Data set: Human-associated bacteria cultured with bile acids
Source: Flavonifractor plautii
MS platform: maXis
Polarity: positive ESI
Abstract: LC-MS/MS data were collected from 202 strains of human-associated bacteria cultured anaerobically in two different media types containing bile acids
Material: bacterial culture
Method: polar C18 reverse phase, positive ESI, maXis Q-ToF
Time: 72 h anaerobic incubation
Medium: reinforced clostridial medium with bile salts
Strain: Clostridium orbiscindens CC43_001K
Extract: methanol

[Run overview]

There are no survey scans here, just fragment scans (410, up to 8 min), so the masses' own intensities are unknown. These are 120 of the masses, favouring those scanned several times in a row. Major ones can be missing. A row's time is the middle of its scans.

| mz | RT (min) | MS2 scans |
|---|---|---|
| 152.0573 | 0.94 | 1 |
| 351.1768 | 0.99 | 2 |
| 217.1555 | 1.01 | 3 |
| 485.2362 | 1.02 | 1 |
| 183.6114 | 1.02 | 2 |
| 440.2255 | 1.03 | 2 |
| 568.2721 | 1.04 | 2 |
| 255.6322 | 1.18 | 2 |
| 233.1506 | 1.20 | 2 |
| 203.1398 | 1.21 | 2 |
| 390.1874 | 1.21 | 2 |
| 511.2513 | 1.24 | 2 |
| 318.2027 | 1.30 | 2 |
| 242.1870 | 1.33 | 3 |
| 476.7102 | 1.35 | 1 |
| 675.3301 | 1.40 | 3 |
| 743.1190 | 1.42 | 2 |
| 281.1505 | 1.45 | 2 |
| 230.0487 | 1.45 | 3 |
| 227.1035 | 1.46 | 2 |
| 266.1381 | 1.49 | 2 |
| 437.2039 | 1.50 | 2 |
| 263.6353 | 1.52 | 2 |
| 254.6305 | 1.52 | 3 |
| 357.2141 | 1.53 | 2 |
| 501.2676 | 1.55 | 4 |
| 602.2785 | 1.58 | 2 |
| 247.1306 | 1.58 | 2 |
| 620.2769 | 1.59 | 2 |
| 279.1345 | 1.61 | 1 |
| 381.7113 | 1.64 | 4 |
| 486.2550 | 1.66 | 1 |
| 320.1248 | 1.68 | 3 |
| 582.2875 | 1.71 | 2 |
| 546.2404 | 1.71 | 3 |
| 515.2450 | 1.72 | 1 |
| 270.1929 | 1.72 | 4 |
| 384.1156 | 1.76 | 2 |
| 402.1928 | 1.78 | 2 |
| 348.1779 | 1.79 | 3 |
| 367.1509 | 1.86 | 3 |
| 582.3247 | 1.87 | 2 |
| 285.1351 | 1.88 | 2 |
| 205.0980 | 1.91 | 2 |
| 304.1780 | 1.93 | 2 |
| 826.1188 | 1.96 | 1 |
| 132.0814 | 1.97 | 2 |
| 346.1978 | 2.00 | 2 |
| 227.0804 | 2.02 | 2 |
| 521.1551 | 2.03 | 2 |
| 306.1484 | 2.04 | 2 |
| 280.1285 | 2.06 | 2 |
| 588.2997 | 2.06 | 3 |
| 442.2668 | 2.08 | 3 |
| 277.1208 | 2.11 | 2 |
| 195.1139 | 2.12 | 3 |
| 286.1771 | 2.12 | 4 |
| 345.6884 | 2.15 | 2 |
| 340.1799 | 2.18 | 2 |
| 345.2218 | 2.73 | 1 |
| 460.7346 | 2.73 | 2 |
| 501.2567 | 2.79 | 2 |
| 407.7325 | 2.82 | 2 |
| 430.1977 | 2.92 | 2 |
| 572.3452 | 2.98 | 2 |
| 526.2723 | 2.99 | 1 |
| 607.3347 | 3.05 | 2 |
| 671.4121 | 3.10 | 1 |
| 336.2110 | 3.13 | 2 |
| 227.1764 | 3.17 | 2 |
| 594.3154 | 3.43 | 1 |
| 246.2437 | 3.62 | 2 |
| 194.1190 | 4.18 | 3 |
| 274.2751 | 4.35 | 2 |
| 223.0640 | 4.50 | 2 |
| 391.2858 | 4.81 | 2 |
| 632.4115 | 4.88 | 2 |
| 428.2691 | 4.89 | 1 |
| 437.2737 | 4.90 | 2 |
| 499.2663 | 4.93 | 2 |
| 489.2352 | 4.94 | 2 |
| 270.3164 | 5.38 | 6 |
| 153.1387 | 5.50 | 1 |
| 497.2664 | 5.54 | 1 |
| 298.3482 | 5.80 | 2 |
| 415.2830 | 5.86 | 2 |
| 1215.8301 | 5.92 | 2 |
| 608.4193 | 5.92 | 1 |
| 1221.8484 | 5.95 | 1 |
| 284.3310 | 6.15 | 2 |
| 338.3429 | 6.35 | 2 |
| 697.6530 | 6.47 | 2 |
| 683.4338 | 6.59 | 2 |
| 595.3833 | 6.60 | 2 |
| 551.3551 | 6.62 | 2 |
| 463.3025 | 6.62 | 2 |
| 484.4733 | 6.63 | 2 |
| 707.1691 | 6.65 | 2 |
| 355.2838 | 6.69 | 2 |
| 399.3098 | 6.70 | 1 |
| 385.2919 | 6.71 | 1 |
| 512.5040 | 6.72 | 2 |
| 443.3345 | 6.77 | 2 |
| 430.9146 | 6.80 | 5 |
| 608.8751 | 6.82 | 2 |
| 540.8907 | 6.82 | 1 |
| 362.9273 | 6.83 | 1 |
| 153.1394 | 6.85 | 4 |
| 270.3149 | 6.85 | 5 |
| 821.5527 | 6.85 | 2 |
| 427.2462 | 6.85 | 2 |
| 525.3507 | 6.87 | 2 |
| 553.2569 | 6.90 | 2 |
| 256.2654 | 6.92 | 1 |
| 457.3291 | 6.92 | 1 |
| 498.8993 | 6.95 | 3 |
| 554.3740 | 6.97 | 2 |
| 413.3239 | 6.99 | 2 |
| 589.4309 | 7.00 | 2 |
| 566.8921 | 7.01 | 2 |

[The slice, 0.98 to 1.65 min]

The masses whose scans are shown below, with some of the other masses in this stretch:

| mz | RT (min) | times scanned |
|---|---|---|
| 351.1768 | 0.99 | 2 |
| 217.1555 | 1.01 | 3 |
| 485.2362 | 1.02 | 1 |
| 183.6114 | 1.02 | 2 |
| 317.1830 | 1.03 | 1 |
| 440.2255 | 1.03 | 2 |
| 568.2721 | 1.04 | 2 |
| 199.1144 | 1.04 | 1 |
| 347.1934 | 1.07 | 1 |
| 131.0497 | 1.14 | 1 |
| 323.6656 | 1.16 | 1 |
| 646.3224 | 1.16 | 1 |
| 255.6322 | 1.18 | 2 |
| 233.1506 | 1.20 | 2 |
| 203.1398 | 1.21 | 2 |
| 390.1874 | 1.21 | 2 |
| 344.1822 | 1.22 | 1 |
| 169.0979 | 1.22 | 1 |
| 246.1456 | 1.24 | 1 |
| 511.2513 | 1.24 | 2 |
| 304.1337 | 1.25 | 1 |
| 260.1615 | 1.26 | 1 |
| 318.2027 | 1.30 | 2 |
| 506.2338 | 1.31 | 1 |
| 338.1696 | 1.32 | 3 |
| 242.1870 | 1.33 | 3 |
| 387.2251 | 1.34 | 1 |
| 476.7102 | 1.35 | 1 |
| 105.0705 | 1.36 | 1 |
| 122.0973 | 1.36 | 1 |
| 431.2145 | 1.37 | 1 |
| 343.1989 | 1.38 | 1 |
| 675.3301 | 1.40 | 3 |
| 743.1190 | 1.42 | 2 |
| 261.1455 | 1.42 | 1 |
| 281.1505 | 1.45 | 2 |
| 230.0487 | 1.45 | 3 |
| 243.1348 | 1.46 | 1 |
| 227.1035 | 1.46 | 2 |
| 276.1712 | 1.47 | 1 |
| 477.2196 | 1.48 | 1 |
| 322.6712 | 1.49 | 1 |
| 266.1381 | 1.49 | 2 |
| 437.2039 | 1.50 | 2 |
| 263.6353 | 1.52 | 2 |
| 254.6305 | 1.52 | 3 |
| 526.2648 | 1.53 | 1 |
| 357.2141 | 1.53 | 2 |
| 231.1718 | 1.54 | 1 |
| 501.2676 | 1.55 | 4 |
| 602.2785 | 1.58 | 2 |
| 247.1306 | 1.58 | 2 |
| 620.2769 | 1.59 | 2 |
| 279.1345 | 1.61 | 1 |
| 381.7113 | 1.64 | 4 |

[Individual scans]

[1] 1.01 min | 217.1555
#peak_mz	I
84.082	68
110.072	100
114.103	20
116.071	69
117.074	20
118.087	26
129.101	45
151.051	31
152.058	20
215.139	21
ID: Composition C10H21N2O3+; not identified further. A better scan would help confirm this.

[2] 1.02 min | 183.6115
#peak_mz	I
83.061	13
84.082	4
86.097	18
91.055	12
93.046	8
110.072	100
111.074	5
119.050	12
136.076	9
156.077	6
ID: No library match. No formula scored well.

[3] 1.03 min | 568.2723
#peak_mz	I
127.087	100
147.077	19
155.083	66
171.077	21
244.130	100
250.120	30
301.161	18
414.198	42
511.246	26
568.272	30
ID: C24H38N7O9+; most likely C24H37N7O9 as [M+H]+. No structure assigned. Likely class: Polypeptides.
Structure candidates for C24H37N7O9 [M+H]+, most likely first:
- 0.11 NCC(=O)N1CCCC1C(=O)N1CC(O)CC1C(=O)NCC(=O)N1CCCC1C(=O)NC(CCC(N)=O)C(=O)O (in silico)
- 0.89 not listed
Annotated peaks:
- 127.087 = C6H11N2O+
- 147.077 = C5H11N2O3+
- 155.083 = C7H11N2O2+
- 171.077 = C7H11N2O3+
- 244.130 = C10H18N3O4+
- 250.120 = C12H16N3O3+
- 568.272 = C24H38N7O9+ precursor

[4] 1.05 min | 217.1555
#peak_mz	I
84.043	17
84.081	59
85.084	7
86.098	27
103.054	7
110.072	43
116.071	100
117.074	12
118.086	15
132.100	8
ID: C10H21N2O3+; most likely C10H20N2O3 as [M+H]+. No structure assigned. A better scan would help confirm this.
Structure candidates for C10H20N2O3 [M+H]+, most likely first:
- 0.11 Lys-C4:0, CCCC(=O)NC(CCCCN)C(=O)O
- 0.89 not listed
Annotated peaks:
- 84.081 = C5H10N+
- 86.098 = C5H12N+
- 103.054 = C8H7+
- 116.071 = C5H10NO2+

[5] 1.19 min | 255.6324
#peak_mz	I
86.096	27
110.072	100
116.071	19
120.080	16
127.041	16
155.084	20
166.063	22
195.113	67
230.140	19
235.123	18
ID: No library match. No formula scored well.

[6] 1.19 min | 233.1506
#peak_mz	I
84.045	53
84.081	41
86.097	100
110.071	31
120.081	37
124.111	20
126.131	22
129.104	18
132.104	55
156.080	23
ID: C10H21N2O4+; most likely C10H20N2O4 as [M+H]+. No structure assigned. Likely class: Carboxylic acids and derivatives.
Annotated peaks:
- 84.045 = C4H6NO+
- 84.081 = C5H10N+
- 86.097 = C5H12N+
- 120.081 = C8H10N+
- 129.104 = C6H13N2O+

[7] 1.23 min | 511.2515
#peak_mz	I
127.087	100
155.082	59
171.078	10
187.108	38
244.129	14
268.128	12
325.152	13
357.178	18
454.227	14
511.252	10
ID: [M+H]+ of C22H34N6O8; a weak lead is CC(NC(=O)C1CCCN1C(=O)CNC(=O)C1CC(O)CN1C(=O)C1CCCN1C(=O)CN)C(=O)O or something close to it. Likely class: Polypeptides.
Annotated peaks:
- 127.087 = C6H11N2O+
- 155.082 = C7H11N2O2+
- 171.078 = C7H11N2O3+
- 187.108 = C8H15N2O3+
- 325.152 = C14H21N4O5+
- 357.178 = C15H25N4O6+
- 511.252 = C22H35N6O8+ precursor

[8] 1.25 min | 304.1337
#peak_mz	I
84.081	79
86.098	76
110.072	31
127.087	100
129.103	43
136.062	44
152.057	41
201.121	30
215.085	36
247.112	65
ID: C12H22N3O4S+; most likely C12H21N3O4S as [M+H]+. No structure assigned.
Structure candidates for C12H21N3O4S [M+H]+, most likely first:
- 0.18 Gly-Pro-Met, CSCCC(NC(=O)C1CCCN1C(=O)CN)C(=O)O
- 0.82 not listed
Annotated peaks:
- 84.081 = C5H10N+
- 86.098 = C5H12N+
- 110.072 = C5H8N3+
- 127.087 = C6H11N2O+
- 129.103 = C6H13N2O+
- 136.062 = C4H10NO4+
- 215.085 = C9H15N2O2S+
- 247.112 = C10H19N2O3S+

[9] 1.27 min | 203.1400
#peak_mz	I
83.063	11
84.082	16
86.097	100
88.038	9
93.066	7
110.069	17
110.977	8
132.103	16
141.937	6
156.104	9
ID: Best ion formula, uncertain: C9H19N2O3+. Likely class: Carboxylic acids and derivatives.
Annotated peaks:
- 86.097 = C5H12N+
- 93.066 = C2H9N2O2+
- 132.103 = C6H14NO2+

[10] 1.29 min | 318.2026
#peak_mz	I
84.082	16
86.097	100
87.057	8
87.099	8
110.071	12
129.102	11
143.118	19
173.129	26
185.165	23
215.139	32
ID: C14H28N3O5+; most likely C14H27N3O5 as [M+H]+. No structure assigned.
Structure candidates for C14H27N3O5 [M+H]+, most likely first:
- 0.07 Val-Leu-Ser, CC(C)CC(NC(=O)C(N)C(C)C)C(=O)NC(CO)C(=O)O
- 0.04 Leu-Ser-Val, CC(C)CC(N)C(=O)NC(CO)C(=O)NC(C(=O)O)C(C)C
- 0.04 Ser-Leu-Val, CC(C)CC(NC(=O)C(N)CO)C(=O)NC(C(=O)O)C(C)C
- 0.03 Val-Ile-Ser, CCC(C)C(NC(=O)C(N)C(C)C)C(=O)NC(CO)C(=O)O
- 0.82 not listed
Annotated peaks:
- 84.082 = C5H10N+
- 86.097 = C5H12N+
- 87.057 = C3H7N2O+
- 110.071 = C5H8N3+
- 129.102 = C6H13N2O+
- 143.118 = C7H15N2O+
- 173.129 = C8H17N2O2+
- 185.165 = C10H21N2O+
- 215.139 = C10H19N2O3+

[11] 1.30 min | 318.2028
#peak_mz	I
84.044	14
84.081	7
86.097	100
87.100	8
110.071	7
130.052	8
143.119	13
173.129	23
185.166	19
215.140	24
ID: C14H28N3O5+; most likely C14H27N3O5 as [M+H]+. No structure assigned.
Structure candidates for C14H27N3O5 [M+H]+, most likely first:
- 0.07 Val-Leu-Ser, CC(C)CC(NC(=O)C(N)C(C)C)C(=O)NC(CO)C(=O)O
- 0.04 Leu-Ser-Val, CC(C)CC(N)C(=O)NC(CO)C(=O)NC(C(=O)O)C(C)C
- 0.04 Ser-Leu-Val, CC(C)CC(NC(=O)C(N)CO)C(=O)NC(C(=O)O)C(C)C
- 0.03 Val-Ile-Ser, CCC(C)C(NC(=O)C(N)C(C)C)C(=O)NC(CO)C(=O)O
- 0.82 not listed
Annotated peaks:
- 84.044 = C4H6NO+
- 84.081 = C5H10N+
- 86.097 = C5H12N+
- 110.071 = C5H8N3+
- 143.119 = C7H15N2O+
- 173.129 = C8H17N2O2+
- 185.166 = C10H21N2O+
- 215.140 = C10H19N2O3+

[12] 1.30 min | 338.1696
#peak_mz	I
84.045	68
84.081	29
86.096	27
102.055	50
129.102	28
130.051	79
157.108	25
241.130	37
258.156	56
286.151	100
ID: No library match. No formula scored well. By mass alone: 130.051 C5H8NO3+, 102.055 C4H8NO2+, 86.096 C5H12N+, 84.081 C5H10N+, 84.045 C4H6NO+. Often a marker: 86.096 (leucine or isoleucine immonium), 84.081 (lysine or pipecolate immonium), 84.045 (glutamate or glutamine fragment); isomers are possible.

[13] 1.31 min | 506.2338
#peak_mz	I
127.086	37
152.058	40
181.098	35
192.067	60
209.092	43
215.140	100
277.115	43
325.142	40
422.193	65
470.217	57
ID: Best ion formula, uncertain: C21H36N3O11+. A better scan would help confirm this.
Annotated peaks:
- 152.058 = C7H8N2O2+•
- 181.098 = C9H13N2O2+
- 192.067 = C10H10NO3+
- 209.092 = C10H13N2O3+
- 215.140 = C10H19N2O3+
- 325.142 = C15H21N2O6+
- 422.193 = C20H28N3O7+
- 470.217 = C21H32N3O9+

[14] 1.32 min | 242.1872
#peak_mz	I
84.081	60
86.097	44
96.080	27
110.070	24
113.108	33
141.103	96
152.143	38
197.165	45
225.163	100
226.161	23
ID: Composition C12H24N3O2+; not identified further. A better scan would help confirm this.
Structure candidates for C12H23N3O2 [M+H]+, most likely first:
- 0.12 3-(4-aminobutyl)-6-(2-methylpropyl)piperazine-2,5-dione, CC(C)CC1NC(=O)C(CCCCN)NC1=O
- 0.88 not listed
Annotated peaks:
- 84.081 = C5H10N+
- 86.097 = C5H12N+
- 113.108 = C6H13N2+
- 141.103 = C7H13N2O+
- 152.143 = C10H18N+
- 197.165 = C11H21N2O+

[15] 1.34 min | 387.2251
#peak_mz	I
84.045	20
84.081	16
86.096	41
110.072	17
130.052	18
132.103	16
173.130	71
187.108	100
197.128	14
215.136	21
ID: Best ion formula, uncertain: C17H31N4O6+.
Annotated peaks:
- 84.045 = C4H6NO+
- 84.081 = C5H10N+
- 110.072 = C5H8N3+
- 132.103 = C6H14NO2+
- 173.130 = C8H17N2O2+
- 187.108 = C8H15N2O3+
- 197.128 = C10H17N2O2+

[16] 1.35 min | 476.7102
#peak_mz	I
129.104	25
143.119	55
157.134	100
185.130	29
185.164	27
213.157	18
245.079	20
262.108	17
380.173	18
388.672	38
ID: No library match. No formula scored well. By mass alone: 143.119 C7H15N2O+.

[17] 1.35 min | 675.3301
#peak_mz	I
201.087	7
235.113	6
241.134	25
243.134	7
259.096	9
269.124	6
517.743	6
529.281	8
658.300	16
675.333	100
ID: C27H47N8O12+; most likely C27H46N8O12 as [M+H]+. No structure assigned. A better scan would help confirm this.
Structure candidates for C27H46N8O12 [M+H]+, most likely first:
- 0.12 CC(C)CC(NC(=O)C(CCC(=O)O)NC(=O)C(N)CCCN=C(N)N)C(=O)NC(CCC(=O)O)C(=O)NC(CCC(=O)O)C(=O)O
- 0.03 CCC(C)C(NC(=O)C(CCC(=O)O)NC(=O)C(N)CCCNC(=N)N)C(=O)NC(CCC(=O)O)C(=O)NC(CCC(=O)O)C(=O)O (in silico)
- 0.85 not listed
Annotated peaks:
- 201.087 = C8H13N2O4+
- 235.113 = C17H15O+
- 241.134 = C15H17N2O+
- 675.333 = C27H47N8O12+ precursor

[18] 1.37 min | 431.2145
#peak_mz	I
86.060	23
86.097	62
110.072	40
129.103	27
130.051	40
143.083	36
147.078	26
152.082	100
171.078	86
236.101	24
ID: Best ion formula, uncertain: C18H31N4O8+. The call may need more than this one scan.
Annotated peaks:
- 86.060 = C4H8NO+
- 86.097 = C5H12N+
- 110.072 = C5H8N3+
- 129.103 = C6H13N2O+
- 130.051 = C5H8NO3+
- 143.083 = C6H11N2O2+
- 152.082 = C7H10N3O+
- 171.078 = C7H11N2O3+

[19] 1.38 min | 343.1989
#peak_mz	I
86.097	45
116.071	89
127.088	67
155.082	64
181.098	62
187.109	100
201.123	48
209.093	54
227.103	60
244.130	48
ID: C15H27N4O5+; most likely C15H26N4O5 as [M+H]+. No structure assigned.
Annotated peaks:
- 86.097 = C5H12N+
- 116.071 = C5H10NO2+
- 127.088 = C6H11N2O+
- 155.082 = C7H11N2O2+
- 181.098 = C9H13N2O2+
- 187.109 = C8H15N2O3+
- 209.093 = C10H13N2O3+
- 227.103 = C10H15N2O4+
- 244.130 = C10H18N3O4+

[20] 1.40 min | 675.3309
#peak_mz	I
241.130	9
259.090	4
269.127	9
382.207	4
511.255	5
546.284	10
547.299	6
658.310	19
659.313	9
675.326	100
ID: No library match. No formula scored well.

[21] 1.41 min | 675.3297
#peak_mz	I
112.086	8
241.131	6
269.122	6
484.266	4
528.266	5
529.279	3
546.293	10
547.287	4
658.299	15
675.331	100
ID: C27H47N8O12+; most likely C27H46N8O12 as [M+H]+. No structure assigned. A better scan would help confirm this.
Structure candidates for C27H46N8O12 [M+H]+, most likely first:
- 0.12 CC(C)CC(NC(=O)C(CCC(=O)O)NC(=O)C(N)CCCN=C(N)N)C(=O)NC(CCC(=O)O)C(=O)NC(CCC(=O)O)C(=O)O
- 0.03 CCC(C)C(NC(=O)C(CCC(=O)O)NC(=O)C(N)CCCNC(=N)N)C(=O)NC(CCC(=O)O)C(=O)NC(CCC(=O)O)C(=O)O (in silico)
- 0.85 not listed
Annotated peaks:
- 241.131 = C10H17N4O3+
- 269.122 = C6H17N6O6+
- 675.331 = C27H47N8O12+ precursor

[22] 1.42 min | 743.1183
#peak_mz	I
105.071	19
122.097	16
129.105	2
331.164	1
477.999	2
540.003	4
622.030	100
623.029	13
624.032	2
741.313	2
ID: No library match. No formula scored well. By mass alone: 122.097 C8H12N+, 105.071 C8H9+.

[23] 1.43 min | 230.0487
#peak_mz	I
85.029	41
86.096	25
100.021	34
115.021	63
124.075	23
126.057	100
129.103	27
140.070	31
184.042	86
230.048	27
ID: Composition C9H12NO4S+; not identified further. A better scan would help confirm this.

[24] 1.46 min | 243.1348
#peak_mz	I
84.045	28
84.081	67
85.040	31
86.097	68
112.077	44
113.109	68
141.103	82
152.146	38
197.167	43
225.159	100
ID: Best ion formula, uncertain: C11H19N2O4+. A better scan would help confirm this.
Structure candidates, most likely first:
- 0.04 Pyroglutamylleucine, CC(C)CC(NC(=O)C1CCC(=O)N1)C(=O)O as [M+H]+
- 0.03 gamma-Glu-Ile, CCC(C)C(NC(=O)CCC(N)C(=O)O)C(=O)O as [M+H-H2O]+
- 0.03 Glu-Leu, CC(C)CC(NC(=O)C(N)CCC(=O)O)C(=O)O as [M+H-H2O]+
- 0.90 not listed
Annotated peaks:
- 84.045 = C4H6NO+
- 84.081 = C5H10N+
- 85.040 = C3H5N2O+
- 86.097 = C5H12N+
- 112.077 = C6H10NO+
- 141.103 = C7H13N2O+

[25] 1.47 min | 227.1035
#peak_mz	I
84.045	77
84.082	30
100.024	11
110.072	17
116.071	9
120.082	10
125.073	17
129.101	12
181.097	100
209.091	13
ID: Composition C10H15N2O4+; not identified further. A better scan would help confirm this.
Annotated peaks:
- 84.045 = C4H6NO+
- 84.082 = C5H10N+
- 116.071 = C5H10NO2+
- 181.097 = C9H13N2O2+

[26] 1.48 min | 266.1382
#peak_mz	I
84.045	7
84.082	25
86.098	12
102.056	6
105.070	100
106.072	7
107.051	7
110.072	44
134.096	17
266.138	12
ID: Best ion formula, uncertain: C14H20NO4+.
Annotated peaks:
- 84.045 = C4H6NO+
- 84.082 = C5H10N+
- 102.056 = C4H8NO2+
- 105.070 = C8H9+
- 266.138 = C14H20NO4+ precursor

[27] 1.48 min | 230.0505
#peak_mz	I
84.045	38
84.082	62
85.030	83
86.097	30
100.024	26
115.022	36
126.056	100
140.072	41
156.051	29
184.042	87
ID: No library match. No formula scored well. Mass differences fit C2H2O3 to 156.051. By mass alone: 126.056 C6H8NO2+, 85.030 C4H5O2+, 84.082 C5H10N+, 84.045 C4H6NO+. Often a marker: 84.082 (lysine or pipecolate immonium), 84.045 (glutamate or glutamine fragment); isomers are possible.

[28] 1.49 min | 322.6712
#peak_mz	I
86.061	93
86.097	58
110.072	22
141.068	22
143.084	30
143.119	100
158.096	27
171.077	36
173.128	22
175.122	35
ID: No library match. No formula scored well. By mass alone: 86.097 C5H12N+, 86.061 C4H8NO+. Often a marker: 86.097 (leucine or isoleucine immonium); isomers are possible.

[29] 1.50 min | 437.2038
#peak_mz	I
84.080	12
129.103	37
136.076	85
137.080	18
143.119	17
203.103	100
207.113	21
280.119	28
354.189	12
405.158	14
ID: Best ion formula, uncertain: C20H29N4O7+.
Annotated peaks:
- 129.103 = C6H13N2O+
- 136.076 = C8H10NO+
- 143.119 = C7H15N2O+
- 203.103 = C8H15N2O4+
- 207.113 = C11H15N2O2+
- 280.119 = C14H18NO5+

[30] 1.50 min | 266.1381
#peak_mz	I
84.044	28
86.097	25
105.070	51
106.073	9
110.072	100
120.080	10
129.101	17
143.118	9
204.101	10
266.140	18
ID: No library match. No formula scored well. By mass alone: 110.072 C5H8N3+, 105.070 C8H9+, 86.097 C5H12N+, 84.044 C4H6NO+. Often a marker: 110.072 (histidine immonium), 86.097 (leucine or isoleucine immonium), 84.044 (glutamate or glutamine fragment); isomers are possible.

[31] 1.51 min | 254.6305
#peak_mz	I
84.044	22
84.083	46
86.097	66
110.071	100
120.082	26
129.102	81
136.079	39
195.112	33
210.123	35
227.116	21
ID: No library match. No formula scored well.

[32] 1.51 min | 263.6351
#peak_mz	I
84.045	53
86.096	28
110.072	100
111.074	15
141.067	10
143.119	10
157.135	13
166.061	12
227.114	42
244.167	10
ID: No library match. No formula scored well.

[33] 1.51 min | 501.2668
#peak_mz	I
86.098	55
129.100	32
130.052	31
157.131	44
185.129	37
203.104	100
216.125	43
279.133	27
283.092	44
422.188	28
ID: C21H37N6O8+; most likely C21H36N6O8 as [M+H]+. No structure assigned. Likely class: Polypeptides. A better scan would help confirm this.
Annotated peaks:
- 130.052 = C8H6N2+•
- 185.129 = C9H17N2O2+
- 203.104 = C8H15N2O4+

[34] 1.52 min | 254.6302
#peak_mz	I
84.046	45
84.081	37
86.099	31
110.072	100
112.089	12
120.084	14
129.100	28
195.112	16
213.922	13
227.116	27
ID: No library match. No formula scored well.

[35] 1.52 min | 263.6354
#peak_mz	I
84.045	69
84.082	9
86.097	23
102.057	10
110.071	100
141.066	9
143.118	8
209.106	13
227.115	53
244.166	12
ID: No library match. No formula scored well.

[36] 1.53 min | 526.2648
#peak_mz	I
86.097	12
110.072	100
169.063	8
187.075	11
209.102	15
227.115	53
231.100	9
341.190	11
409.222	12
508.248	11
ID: Best ion formula, uncertain: C22H36N7O8+. A better scan would help confirm this.
Annotated peaks:
- 86.097 = C5H12N+
- 110.072 = C5H8N3+
- 187.075 = C10H9N3O+•
- 231.100 = C10H11N6O+
- 409.222 = C18H29N6O5+

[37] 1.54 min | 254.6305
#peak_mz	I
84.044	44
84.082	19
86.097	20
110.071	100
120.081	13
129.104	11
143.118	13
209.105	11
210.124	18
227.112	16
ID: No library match. No formula scored well.

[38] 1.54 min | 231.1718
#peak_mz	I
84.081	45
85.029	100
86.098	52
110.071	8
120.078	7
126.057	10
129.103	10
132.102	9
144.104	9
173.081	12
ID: C11H23N2O3+; most likely C11H22N2O3 as [M+H]+. No structure assigned. A better scan would help confirm this.
Annotated peaks:
- 84.081 = C5H10N+
- 85.029 = C4H5O2+
- 129.103 = C6H13N2O+
- 132.102 = C6H14NO2+

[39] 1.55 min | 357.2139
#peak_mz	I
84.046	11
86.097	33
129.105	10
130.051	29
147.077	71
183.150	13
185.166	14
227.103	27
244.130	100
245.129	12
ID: [M+H]+ of C16H28N4O5; a weak lead is Ile-Pro-Gln, CCC(C)C(N)C(=O)N1CCCC1C(=O)NC(CCC(N)=O)C(=O)O or something close to it.
Structure candidates for C16H28N4O5 [M+H]+, most likely first:
- 0.38 Ile-Pro-Gln, CCC(C)C(N)C(=O)N1CCCC1C(=O)NC(CCC(N)=O)C(=O)O
- 0.20 Leu-Pro-Gln, CC(C)CC(N)C(=O)N1CCCC1C(=O)NC(CCC(N)=O)C(=O)O
- 0.42 not listed
Annotated peaks:
- 84.046 = C4H6NO+
- 86.097 = C5H12N+
- 130.051 = C5H8NO3+
- 147.077 = C5H11N2O3+
- 183.150 = C10H19N2O+
- 185.166 = C10H21N2O+
- 227.103 = C10H15N2O4+
- 244.130 = C10H18N3O4+
- 245.129 = C14H17N2O2+

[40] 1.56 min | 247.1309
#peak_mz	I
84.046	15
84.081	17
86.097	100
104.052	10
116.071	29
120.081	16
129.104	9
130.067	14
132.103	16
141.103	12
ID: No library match. No formula scored well. By mass alone: 132.103 C6H14NO2+, 129.104 C6H13N2O+, 116.071 C5H10NO2+, 86.097 C5H12N+, 84.081 C5H10N+. Often a marker: 86.097 (leucine or isoleucine immonium), 84.081 (lysine or pipecolate immonium); isomers are possible.

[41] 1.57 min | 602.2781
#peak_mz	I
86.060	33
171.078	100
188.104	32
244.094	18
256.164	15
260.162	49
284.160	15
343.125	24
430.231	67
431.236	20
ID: C24H40N7O11+; most likely C24H39N7O11 as [M+H]+. No structure assigned. Likely class: Carboxylic acids and derivatives. A better scan would help confirm this.
Annotated peaks:
- 86.060 = C4H8NO+
- 171.078 = C7H11N2O3+
- 188.104 = C7H14N3O3+
- 256.164 = C7H22N5O5+

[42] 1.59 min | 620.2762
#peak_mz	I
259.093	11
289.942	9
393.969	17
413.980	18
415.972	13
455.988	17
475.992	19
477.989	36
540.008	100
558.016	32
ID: Composition C25H42N5O13+; not identified further. A better scan would help confirm this. Much of the strong signal is not assigned to this ion.

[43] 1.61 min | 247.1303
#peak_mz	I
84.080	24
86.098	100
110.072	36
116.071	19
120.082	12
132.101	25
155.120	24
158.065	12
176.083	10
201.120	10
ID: Composition C10H19N2O5+; not identified further. A better scan would help confirm this.

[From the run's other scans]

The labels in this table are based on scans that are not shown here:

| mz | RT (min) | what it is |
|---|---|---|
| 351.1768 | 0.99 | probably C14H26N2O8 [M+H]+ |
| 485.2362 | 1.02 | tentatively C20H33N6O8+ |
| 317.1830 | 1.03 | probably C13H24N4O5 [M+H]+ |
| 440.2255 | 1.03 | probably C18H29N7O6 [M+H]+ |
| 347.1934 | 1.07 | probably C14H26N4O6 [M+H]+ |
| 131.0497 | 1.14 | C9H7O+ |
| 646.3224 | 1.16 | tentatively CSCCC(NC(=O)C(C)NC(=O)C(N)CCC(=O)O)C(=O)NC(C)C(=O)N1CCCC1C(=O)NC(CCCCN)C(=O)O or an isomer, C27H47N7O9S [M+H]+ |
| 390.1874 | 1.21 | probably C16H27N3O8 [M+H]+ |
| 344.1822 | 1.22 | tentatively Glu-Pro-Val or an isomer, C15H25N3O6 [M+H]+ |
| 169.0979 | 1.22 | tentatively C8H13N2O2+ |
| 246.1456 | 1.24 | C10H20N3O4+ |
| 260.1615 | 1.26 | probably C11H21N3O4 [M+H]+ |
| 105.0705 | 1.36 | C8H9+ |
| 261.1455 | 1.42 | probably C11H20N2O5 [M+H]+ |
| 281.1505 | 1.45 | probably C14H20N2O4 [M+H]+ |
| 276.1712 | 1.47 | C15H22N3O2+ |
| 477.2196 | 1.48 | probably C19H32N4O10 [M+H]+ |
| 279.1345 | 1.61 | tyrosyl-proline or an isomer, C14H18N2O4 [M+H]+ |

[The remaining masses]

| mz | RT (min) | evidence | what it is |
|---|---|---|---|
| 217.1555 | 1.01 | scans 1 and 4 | probably C10H20N2O3 [M+H]+ |
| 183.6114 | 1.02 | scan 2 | no label |
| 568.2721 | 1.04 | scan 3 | probably C24H37N7O9 [M+H]+ |
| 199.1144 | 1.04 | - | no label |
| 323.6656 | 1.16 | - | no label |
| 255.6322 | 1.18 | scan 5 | no label |
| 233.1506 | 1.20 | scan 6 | probably C10H20N2O4 [M+H]+ |
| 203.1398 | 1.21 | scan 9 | tentatively C9H19N2O3+ |
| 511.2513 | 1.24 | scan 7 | tentatively CC(NC(=O)C1CCCN1C(=O)CNC(=O)C1CC(O)CN1C(=O)C1CCCN1C(=O)CN)C(=O)O or an isomer, C22H34N6O8 [M+H]+ |
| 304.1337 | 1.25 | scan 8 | probably C12H21N3O4S [M+H]+ |
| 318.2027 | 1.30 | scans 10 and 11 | probably C14H27N3O5 [M+H]+ |
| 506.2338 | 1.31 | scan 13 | tentatively C21H36N3O11+ |
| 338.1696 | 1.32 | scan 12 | no label |
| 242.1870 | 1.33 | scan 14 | probably C12H24N3O2+ |
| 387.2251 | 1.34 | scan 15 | tentatively C17H31N4O6+ |
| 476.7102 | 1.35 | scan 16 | no label |
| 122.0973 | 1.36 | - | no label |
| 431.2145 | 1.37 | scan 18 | tentatively C18H31N4O8+ |
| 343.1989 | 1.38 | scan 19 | probably C15H26N4O5 [M+H]+ |
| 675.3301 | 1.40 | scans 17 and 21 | probably C27H46N8O12 [M+H]+ |
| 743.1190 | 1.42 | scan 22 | no label |
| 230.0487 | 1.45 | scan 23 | probably C9H12NO4S+ |
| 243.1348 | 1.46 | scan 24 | tentatively C11H19N2O4+ |
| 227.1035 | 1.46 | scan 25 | probably C10H15N2O4+ |
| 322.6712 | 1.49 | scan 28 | no label |
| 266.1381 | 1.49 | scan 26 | tentatively C14H20NO4+ |
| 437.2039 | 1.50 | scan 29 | tentatively C20H29N4O7+ |
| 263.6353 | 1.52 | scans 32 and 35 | no label |
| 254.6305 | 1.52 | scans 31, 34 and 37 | no label |
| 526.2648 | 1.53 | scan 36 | tentatively C22H36N7O8+ |
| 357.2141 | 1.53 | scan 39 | tentatively Ile-Pro-Gln or an isomer, C16H28N4O5 [M+H]+ |
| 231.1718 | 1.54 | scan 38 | probably C11H22N2O3 [M+H]+ |
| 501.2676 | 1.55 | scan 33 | probably C21H36N6O8 [M+H]+ |
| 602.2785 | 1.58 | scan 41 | probably C24H39N7O11 [M+H]+ |
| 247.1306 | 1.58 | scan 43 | probably C10H19N2O5+ |
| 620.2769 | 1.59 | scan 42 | probably C25H42N5O13+ (the spectrum may be mixed) |
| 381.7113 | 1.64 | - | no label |